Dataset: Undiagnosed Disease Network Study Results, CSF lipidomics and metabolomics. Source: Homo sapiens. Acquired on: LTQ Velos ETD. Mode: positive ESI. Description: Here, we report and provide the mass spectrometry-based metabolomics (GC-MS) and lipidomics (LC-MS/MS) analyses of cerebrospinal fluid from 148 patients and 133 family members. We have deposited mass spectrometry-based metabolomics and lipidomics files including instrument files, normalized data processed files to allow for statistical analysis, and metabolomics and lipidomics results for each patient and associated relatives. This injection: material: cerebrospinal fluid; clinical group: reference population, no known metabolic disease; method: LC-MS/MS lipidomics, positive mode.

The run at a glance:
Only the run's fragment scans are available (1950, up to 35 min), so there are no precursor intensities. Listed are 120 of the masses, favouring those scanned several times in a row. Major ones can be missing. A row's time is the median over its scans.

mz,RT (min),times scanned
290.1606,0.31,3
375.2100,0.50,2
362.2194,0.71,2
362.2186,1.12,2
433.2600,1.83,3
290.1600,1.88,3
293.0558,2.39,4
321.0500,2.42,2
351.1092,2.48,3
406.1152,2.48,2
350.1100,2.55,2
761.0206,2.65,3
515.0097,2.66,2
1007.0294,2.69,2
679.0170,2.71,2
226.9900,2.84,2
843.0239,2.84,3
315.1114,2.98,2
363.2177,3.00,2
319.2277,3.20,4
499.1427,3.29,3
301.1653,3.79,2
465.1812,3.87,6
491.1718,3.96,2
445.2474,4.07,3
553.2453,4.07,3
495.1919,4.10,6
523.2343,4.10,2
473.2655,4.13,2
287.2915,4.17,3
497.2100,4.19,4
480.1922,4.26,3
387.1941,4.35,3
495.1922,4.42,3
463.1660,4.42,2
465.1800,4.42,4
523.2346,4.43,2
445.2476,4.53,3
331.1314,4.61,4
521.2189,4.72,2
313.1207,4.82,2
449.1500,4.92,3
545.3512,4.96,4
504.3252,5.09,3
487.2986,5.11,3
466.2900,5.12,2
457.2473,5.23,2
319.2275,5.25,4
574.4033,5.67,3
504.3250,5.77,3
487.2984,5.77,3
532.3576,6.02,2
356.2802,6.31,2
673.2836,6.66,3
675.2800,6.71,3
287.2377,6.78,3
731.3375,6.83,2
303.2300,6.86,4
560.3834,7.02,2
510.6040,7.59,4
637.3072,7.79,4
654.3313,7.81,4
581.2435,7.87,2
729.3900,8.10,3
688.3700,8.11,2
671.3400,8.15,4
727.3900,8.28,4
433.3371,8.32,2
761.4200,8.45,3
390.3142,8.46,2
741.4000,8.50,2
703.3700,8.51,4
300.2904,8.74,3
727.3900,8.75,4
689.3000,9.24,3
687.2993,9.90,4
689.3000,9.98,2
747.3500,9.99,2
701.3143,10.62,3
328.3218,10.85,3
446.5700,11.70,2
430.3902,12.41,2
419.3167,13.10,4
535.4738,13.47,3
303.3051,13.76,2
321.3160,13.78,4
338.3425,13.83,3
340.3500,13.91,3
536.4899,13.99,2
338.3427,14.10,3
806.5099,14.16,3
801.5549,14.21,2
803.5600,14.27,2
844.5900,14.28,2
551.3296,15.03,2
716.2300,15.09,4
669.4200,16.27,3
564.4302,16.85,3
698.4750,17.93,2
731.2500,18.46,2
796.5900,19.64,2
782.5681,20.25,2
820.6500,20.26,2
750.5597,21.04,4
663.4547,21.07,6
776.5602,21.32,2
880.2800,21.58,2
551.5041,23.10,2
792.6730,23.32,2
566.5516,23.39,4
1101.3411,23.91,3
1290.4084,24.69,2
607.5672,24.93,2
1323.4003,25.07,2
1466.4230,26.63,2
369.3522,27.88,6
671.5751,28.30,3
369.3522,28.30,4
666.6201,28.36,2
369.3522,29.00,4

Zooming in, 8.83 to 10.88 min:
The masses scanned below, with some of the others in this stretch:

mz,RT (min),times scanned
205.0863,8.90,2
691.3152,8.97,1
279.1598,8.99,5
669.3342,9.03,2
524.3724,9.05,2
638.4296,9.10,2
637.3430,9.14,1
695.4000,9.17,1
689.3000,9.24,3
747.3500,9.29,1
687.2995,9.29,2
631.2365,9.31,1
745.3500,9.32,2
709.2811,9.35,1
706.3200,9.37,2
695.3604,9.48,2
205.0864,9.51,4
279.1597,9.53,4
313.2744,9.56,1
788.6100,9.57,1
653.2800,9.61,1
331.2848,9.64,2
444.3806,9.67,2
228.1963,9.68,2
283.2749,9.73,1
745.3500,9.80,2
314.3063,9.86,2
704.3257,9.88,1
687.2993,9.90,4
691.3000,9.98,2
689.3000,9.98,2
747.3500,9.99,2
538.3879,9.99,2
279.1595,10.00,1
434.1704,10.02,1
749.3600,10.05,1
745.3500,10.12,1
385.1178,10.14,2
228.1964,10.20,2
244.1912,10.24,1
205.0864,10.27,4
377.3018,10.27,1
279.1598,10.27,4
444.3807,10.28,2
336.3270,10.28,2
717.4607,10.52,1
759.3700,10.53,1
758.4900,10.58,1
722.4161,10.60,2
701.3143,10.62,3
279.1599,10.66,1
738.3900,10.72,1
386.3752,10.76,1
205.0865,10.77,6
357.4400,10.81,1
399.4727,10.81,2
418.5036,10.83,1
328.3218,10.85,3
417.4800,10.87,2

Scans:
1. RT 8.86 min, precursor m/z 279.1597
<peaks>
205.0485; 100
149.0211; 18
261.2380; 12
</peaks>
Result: Composition C16H23O4+; not identified further. This scan alone may not settle the call. Much of the strong signal is not assigned to this ion.

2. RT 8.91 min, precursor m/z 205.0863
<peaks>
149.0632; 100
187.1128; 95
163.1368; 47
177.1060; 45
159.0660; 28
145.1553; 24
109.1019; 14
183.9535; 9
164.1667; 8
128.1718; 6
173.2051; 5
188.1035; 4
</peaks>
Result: Ion formula probably C12H13O3+. This scan alone may not settle the call. Much of the strong signal is not assigned to this ion.

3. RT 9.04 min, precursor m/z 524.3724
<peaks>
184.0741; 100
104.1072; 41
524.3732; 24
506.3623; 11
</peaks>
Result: Fragments are those of a lysophosphatidylcholine. Mass fits LPC 18:0, C26H54NO7P, as [M+H]+.
Annotated peaks:
104.1072 C5H14NO+
184.0741 C5H15NO4P+
506.3623 C26H53NO6P+ (H2O lost)
524.3732 precursor

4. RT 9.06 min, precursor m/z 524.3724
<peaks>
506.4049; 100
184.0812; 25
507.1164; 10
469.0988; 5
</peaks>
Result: Ion formula probably C26H55NO7P+. This scan alone may not settle the call. Much of the strong signal is not assigned to this ion.

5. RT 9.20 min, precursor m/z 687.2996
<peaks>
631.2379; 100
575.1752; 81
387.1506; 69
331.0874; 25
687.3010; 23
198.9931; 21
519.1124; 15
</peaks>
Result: Neutral losses: C4H8 to 631.2379. Tentative formulas, best first: C29H52O16P+, score 0.33. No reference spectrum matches.

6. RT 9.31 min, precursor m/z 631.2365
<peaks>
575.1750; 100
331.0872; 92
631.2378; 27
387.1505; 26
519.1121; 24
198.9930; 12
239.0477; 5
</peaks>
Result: Neutral losses: C4H8 to 575.1750. Tentative formulas, best first: C36H41O6P2+, score 0.17. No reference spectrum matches.

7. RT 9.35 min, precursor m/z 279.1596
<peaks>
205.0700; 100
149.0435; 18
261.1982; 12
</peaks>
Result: Composition C16H23O4+; not identified further. This scan alone may not settle the call. Much of the strong signal is not assigned to this ion.

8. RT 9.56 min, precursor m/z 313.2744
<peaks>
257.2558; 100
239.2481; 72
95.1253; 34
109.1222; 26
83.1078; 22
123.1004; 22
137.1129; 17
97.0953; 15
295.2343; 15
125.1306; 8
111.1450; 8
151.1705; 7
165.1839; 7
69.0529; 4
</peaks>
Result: Ion formula probably C19H37O3+. This scan alone may not settle the call.

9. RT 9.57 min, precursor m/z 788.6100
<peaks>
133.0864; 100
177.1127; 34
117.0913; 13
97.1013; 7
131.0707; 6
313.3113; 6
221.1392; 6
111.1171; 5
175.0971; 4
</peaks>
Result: [M+NH4]+ of C40H82O13; a weak lead is CCCCCCCCCCCCCCCCOCCOCCOCCOCCOCCOCCOCCOCCOCCOCCOCCOCCO or something close to it.
Annotated peaks:
97.1013 C7H13+
111.1171 C8H15+
117.0913 C6H13O2+
131.0707 C6H11O3+
133.0864 C6H13O3+
175.0971 C8H15O4+
177.1127 C8H17O4+
221.1392 C10H21O5+
313.3113 C20H41O2+

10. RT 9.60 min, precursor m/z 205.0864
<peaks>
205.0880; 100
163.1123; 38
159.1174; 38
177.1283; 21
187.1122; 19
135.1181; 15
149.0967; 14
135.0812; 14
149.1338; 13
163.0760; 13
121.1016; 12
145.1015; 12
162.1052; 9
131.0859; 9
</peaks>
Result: Composition C12H13O3+; not identified further. This scan alone may not settle the call.

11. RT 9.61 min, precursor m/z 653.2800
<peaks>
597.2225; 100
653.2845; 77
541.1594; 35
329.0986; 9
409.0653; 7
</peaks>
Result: Tentative formulas, best first: C36H40F3N2O6+, score 0.29. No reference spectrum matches.

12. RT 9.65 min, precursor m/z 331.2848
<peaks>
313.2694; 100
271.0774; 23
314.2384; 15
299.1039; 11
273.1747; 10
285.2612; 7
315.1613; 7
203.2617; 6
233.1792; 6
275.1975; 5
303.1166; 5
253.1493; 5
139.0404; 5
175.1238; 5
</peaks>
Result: Ion formula probably C19H39O4+.

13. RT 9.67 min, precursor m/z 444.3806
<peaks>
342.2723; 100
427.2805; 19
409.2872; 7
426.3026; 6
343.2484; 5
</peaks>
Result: Ion formula probably C24H50N3O4+. This scan alone may not settle the call.

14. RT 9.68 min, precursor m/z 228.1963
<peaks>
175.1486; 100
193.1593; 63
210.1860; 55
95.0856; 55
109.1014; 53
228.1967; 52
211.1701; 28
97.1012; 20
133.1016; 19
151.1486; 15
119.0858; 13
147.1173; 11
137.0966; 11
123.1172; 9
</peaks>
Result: Composition C13H26NO2+; not identified further.
Annotated peaks:
95.0856 C7H11+
97.1012 C7H13+
109.1014 C8H13+
119.0858 C9H11+
123.1172 C9H15+
133.1016 C10H13+
147.1173 C11H15+
151.1486 C11H19+ (C2H7NO2 lost)
175.1486 C13H19+ (2 H2O + NH3 lost)
193.1593 C13H21O+ (H2O + NH3 lost)
210.1860 C13H24NO+ (H2O lost)
211.1701 C13H23O2+ (NH3 lost)
228.1967 precursor

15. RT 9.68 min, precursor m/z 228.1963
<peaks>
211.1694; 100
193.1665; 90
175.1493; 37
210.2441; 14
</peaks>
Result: Composition C13H26NO2+; not identified further. Likely class: Fatty Acyls. This scan alone may not settle the call.
Annotated peaks:
175.1493 C13H19+ (2 H2O + NH3 lost)
211.1694 C13H23O2+ (NH3 lost)

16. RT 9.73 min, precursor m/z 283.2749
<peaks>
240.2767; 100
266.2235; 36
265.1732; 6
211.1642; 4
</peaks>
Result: Ion formula probably C17H35N2O+. This scan alone may not settle the call. Much of the strong signal is not assigned to this ion.

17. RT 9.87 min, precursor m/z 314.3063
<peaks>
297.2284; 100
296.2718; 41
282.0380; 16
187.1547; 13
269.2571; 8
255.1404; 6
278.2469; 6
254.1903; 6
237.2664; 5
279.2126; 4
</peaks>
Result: Ion formula probably C19H40NO2+.

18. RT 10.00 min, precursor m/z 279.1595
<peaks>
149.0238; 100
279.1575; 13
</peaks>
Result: Likely formula C16H22O4 ([M+H]+, ion C16H23O4+). Likely class: Benzene and substituted derivatives.
Annotated peaks:
149.0238 C8H5O3+
279.1575 precursor

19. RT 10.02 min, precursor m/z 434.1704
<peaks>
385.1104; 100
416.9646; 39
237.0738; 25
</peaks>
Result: Ion formula probably C22H26F2N3O2S+. This scan alone may not settle the call. Much of the strong signal is not assigned to this ion.

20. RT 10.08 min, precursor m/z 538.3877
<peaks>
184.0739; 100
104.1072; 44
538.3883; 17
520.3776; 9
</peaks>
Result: Lipid: LPC 19:0 (C27H56NO7P, [M+H]+).
Annotated peaks:
104.1072 C5H14NO+
184.0739 C5H15NO4P+
520.3776 C27H55NO6P+ (H2O lost)
538.3883 precursor

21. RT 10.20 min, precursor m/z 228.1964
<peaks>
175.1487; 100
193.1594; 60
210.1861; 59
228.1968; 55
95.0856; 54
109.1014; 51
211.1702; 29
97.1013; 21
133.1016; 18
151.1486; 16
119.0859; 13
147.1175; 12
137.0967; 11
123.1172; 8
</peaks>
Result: Composition C13H26NO2+; not identified further.
Annotated peaks:
95.0856 C7H11+
97.1013 C7H13+
109.1014 C8H13+
119.0859 C9H11+
123.1172 C9H15+
133.1016 C10H13+
147.1175 C11H15+
151.1486 C11H19+ (C2H7NO2 lost)
175.1487 C13H19+ (2 H2O + NH3 lost)
193.1594 C13H21O+ (H2O + NH3 lost)
210.1861 C13H24NO+ (H2O lost)
211.1702 C13H23O2+ (NH3 lost)
228.1968 precursor

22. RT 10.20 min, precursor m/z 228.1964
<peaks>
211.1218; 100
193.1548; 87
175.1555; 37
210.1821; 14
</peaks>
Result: Composition C13H26NO2+; not identified further. This scan alone may not settle the call. Much of the strong signal is not assigned to this ion.

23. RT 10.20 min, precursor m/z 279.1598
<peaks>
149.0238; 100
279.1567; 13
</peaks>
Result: Likely formula C16H22O4 ([M+H]+, ion C16H23O4+).
Annotated peaks:
149.0238 C8H5O3+
279.1567 precursor

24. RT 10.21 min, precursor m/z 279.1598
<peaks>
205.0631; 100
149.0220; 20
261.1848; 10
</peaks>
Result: Composition C16H23O4+; not identified further. This scan alone may not settle the call. Much of the strong signal is not assigned to this ion.

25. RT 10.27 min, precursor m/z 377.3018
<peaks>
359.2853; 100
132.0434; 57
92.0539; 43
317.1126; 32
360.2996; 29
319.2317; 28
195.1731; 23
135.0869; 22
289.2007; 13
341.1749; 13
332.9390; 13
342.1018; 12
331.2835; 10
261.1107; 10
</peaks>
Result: Ion formula probably C22H42NaO3+. Another ion of the same compound would help confirm this.

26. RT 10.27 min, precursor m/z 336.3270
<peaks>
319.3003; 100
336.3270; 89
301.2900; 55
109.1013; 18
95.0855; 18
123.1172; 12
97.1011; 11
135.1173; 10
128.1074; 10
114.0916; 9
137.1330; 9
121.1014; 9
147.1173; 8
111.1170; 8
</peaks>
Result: Composition C22H42NO+; not identified further.
Annotated peaks:
95.0855 C7H11+
97.1011 C7H13+
109.1013 C8H13+
111.1170 C8H15+
114.0916 C6H12NO+
121.1014 C9H13+
123.1172 C9H15+
128.1074 C7H14NO+
135.1173 C10H15+
137.1330 C10H17+
147.1173 C11H15+
301.2900 C22H37+ (H2O + NH3 lost)
319.3003 C22H39O+ (NH3 lost)
336.3270 precursor

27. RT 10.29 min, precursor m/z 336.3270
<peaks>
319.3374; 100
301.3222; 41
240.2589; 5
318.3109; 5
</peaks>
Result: Composition C22H42NO+; not identified further. This scan alone may not settle the call. Much of the strong signal is not assigned to this ion.

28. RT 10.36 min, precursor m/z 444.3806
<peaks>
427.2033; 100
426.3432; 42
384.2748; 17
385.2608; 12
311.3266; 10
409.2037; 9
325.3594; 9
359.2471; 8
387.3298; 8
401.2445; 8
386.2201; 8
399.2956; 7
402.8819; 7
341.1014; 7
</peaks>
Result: Likely siloxane background ion. This scan alone may not settle the call.

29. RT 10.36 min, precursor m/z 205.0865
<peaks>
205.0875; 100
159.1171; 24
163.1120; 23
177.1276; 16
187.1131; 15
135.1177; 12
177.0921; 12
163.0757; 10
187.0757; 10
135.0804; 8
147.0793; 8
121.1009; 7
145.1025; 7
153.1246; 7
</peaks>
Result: Ion formula probably C12H13O3+. This scan alone may not settle the call.

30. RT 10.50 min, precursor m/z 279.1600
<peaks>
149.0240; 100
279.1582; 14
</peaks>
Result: Likely formula C16H22O4 ([M+H]+, ion C16H23O4+).
Annotated peaks:
149.0240 C8H5O3+
279.1582 precursor

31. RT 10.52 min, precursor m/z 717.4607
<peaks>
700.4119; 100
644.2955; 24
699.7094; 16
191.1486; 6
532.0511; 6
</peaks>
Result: Ion formula probably C42H61N4O6+. This scan alone may not settle the call. Much of the strong signal is not assigned to this ion.

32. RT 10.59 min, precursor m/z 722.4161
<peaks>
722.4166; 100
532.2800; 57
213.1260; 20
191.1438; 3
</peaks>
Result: [M+Na]+ of C42H57N3O6; best candidate, uncertain: Antioxidant TH-1790, Cc1cc(C(C)(C)C)c(O)c(C)c1Cn1c(=O)n(Cc2c(C)cc(C(C)(C)C)c(O)c2C)c(=O)n(Cc2c(C)cc(C(C)(C)C)c(O)c2C)c1=O. Likely class: Benzene and substituted derivatives.
Possible structures for C42H57N3O6 [M+Na]+ (probability):
Antioxidant TH-1790, Cc1cc(C(C)(C)C)c(O)c(C)c1Cn1c(=O)n(Cc2c(C)cc(C(C)(C)C)c(O)c2C)c(=O)n(Cc2c(C)cc(C(C)(C)C)c(O)c2C)c1=O (0.57)
CCc1cc(Cn2c(=O)n(Cc3cc(CC)c(O)c(C(C)(C)C)c3)c(=O)n(Cc3cc(CC)c(O)c(C(C)(C)C)c3)c2=O)cc(C(C)(C)C)c1O (0.04)
CC(C)c1cc(Cn2c(=O)n(Cc3cc(C(C)C)c(O)c(C(C)C)c3)c(=O)n(Cc3cc(C(C)C)c(O)c(C(C)C)c3)c2=O)cc(C(C)C)c1O (0.04)
something else (0.35)
Annotated peaks:
191.1438 C13H19O+
722.4166 precursor

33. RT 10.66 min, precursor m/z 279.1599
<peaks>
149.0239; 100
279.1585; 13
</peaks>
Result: Likely formula C16H22O4 ([M+H]+, ion C16H23O4+).
Annotated peaks:
149.0239 C8H5O3+
279.1585 precursor

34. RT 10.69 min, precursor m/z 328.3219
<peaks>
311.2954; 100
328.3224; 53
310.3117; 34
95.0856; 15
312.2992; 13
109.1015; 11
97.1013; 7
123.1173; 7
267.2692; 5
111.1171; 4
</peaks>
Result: Likely NAE 18:0, CCCCCCCCCCCCCCCCCC(=O)NCCO or a close isomer (C20H41NO2, [M+H]+). Likely class: Organonitrogen compounds.
Annotated peaks:
95.0856 C7H11+
97.1013 C7H13+
109.1015 C8H13+
111.1171 C8H15+
123.1173 C9H15+
267.2692 C18H35O+ (C2H7NO lost)
310.3117 C20H40NO+ (H2O lost)
311.2954 C20H39O2+ (NH3 lost)
328.3224 precursor

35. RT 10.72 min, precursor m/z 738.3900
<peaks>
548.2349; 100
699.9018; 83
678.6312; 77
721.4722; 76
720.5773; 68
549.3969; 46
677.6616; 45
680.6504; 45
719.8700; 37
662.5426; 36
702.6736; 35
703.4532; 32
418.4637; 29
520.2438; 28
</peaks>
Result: Ion formula probably C42H57KN3O6+. Another ion of the same compound would help confirm this.

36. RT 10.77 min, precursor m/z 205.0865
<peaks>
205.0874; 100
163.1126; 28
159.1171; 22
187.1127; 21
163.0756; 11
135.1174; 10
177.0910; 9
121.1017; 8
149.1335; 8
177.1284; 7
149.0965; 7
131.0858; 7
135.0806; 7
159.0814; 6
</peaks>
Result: Ion formula probably C12H13O3+. This scan alone may not settle the call.

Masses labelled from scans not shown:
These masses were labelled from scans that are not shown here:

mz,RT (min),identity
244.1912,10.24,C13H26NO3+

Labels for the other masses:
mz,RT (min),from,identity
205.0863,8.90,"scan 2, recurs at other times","tentatively C12H13O3+ (the spectrum may be mixed) (perhaps background, or a peak's tail)"
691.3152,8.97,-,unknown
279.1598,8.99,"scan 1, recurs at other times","probably C16H23O4+ (the spectrum may be mixed) (perhaps background, or a peak's tail)"
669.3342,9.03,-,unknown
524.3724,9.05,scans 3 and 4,"LPC 18:0, C26H54NO7P [M+H]+"
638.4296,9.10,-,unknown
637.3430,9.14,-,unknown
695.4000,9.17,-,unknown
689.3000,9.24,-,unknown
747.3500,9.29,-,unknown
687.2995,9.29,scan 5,unknown
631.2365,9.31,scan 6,unknown
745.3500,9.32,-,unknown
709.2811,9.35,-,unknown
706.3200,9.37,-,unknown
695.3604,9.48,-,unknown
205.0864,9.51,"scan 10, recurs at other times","probably C12H13O3+ (perhaps background, or a peak's tail)"
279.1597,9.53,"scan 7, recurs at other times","probably C16H23O4+ (the spectrum may be mixed) (perhaps background, or a peak's tail)"
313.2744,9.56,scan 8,tentatively C19H37O3+
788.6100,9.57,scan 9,"tentatively CCCCCCCCCCCCCCCCOCCOCCOCCOCCOCCOCCOCCOCCOCCOCCOCCOCCO or an isomer, C40H82O13 [M+NH4]+, usually a lab contaminant"
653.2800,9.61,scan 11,unknown
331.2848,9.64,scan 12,tentatively C19H39O4+
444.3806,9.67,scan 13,tentatively C24H50N3O4+
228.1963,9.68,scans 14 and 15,C13H26NO2+
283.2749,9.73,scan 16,tentatively C17H35N2O+ (the spectrum may be mixed)
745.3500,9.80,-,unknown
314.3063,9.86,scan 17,tentatively C19H40NO2+
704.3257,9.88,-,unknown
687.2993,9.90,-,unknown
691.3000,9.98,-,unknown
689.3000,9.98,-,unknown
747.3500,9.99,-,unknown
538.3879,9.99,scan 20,"LPC 19:0, C27H56NO7P [M+H]+"
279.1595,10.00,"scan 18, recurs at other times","probably C16H22O4 [M+H]+ (perhaps background, or a peak's tail)"
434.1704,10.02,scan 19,tentatively C22H26F2N3O2S+ (the spectrum may be mixed)
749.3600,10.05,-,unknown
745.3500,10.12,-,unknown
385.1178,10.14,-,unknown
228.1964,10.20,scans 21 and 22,C13H26NO2+
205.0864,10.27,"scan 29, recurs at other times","tentatively C12H13O3+ (perhaps background, or a peak's tail)"
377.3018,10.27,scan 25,tentatively C22H42NaO3+
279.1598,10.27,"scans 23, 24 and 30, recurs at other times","probably C16H22O4 [M+H]+ (perhaps background, or a peak's tail)"
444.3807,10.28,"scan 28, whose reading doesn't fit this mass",unknown
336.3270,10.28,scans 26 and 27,C22H42NO+
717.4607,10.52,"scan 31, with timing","probably [M+NH4]+ of the molecule that gives 722.4161 (tentatively Antioxidant TH-1790), usually a lab contaminant"
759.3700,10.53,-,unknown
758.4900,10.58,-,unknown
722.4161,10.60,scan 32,"tentatively Antioxidant TH-1790, C42H57N3O6 [M+Na]+, usually a lab contaminant"
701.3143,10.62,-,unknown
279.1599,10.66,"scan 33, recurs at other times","probably C16H22O4 [M+H]+ (perhaps background, or a peak's tail)"
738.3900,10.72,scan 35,tentatively C42H57KN3O6+
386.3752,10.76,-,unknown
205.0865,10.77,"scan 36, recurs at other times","tentatively C12H13O3+ (perhaps background, or a peak's tail)"
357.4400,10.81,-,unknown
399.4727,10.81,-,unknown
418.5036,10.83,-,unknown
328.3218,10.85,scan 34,"likely NAE 18:0 or an isomer, C20H41NO2 [M+H]+"
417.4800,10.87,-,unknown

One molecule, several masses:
- At 10.60 min, 2 masses probably come from one molecule, tentatively Antioxidant TH-1790 (C42H57N3O6), usually a lab contaminant: 722.4161 [M+Na]+ and 717.4607 [M+NH4]+.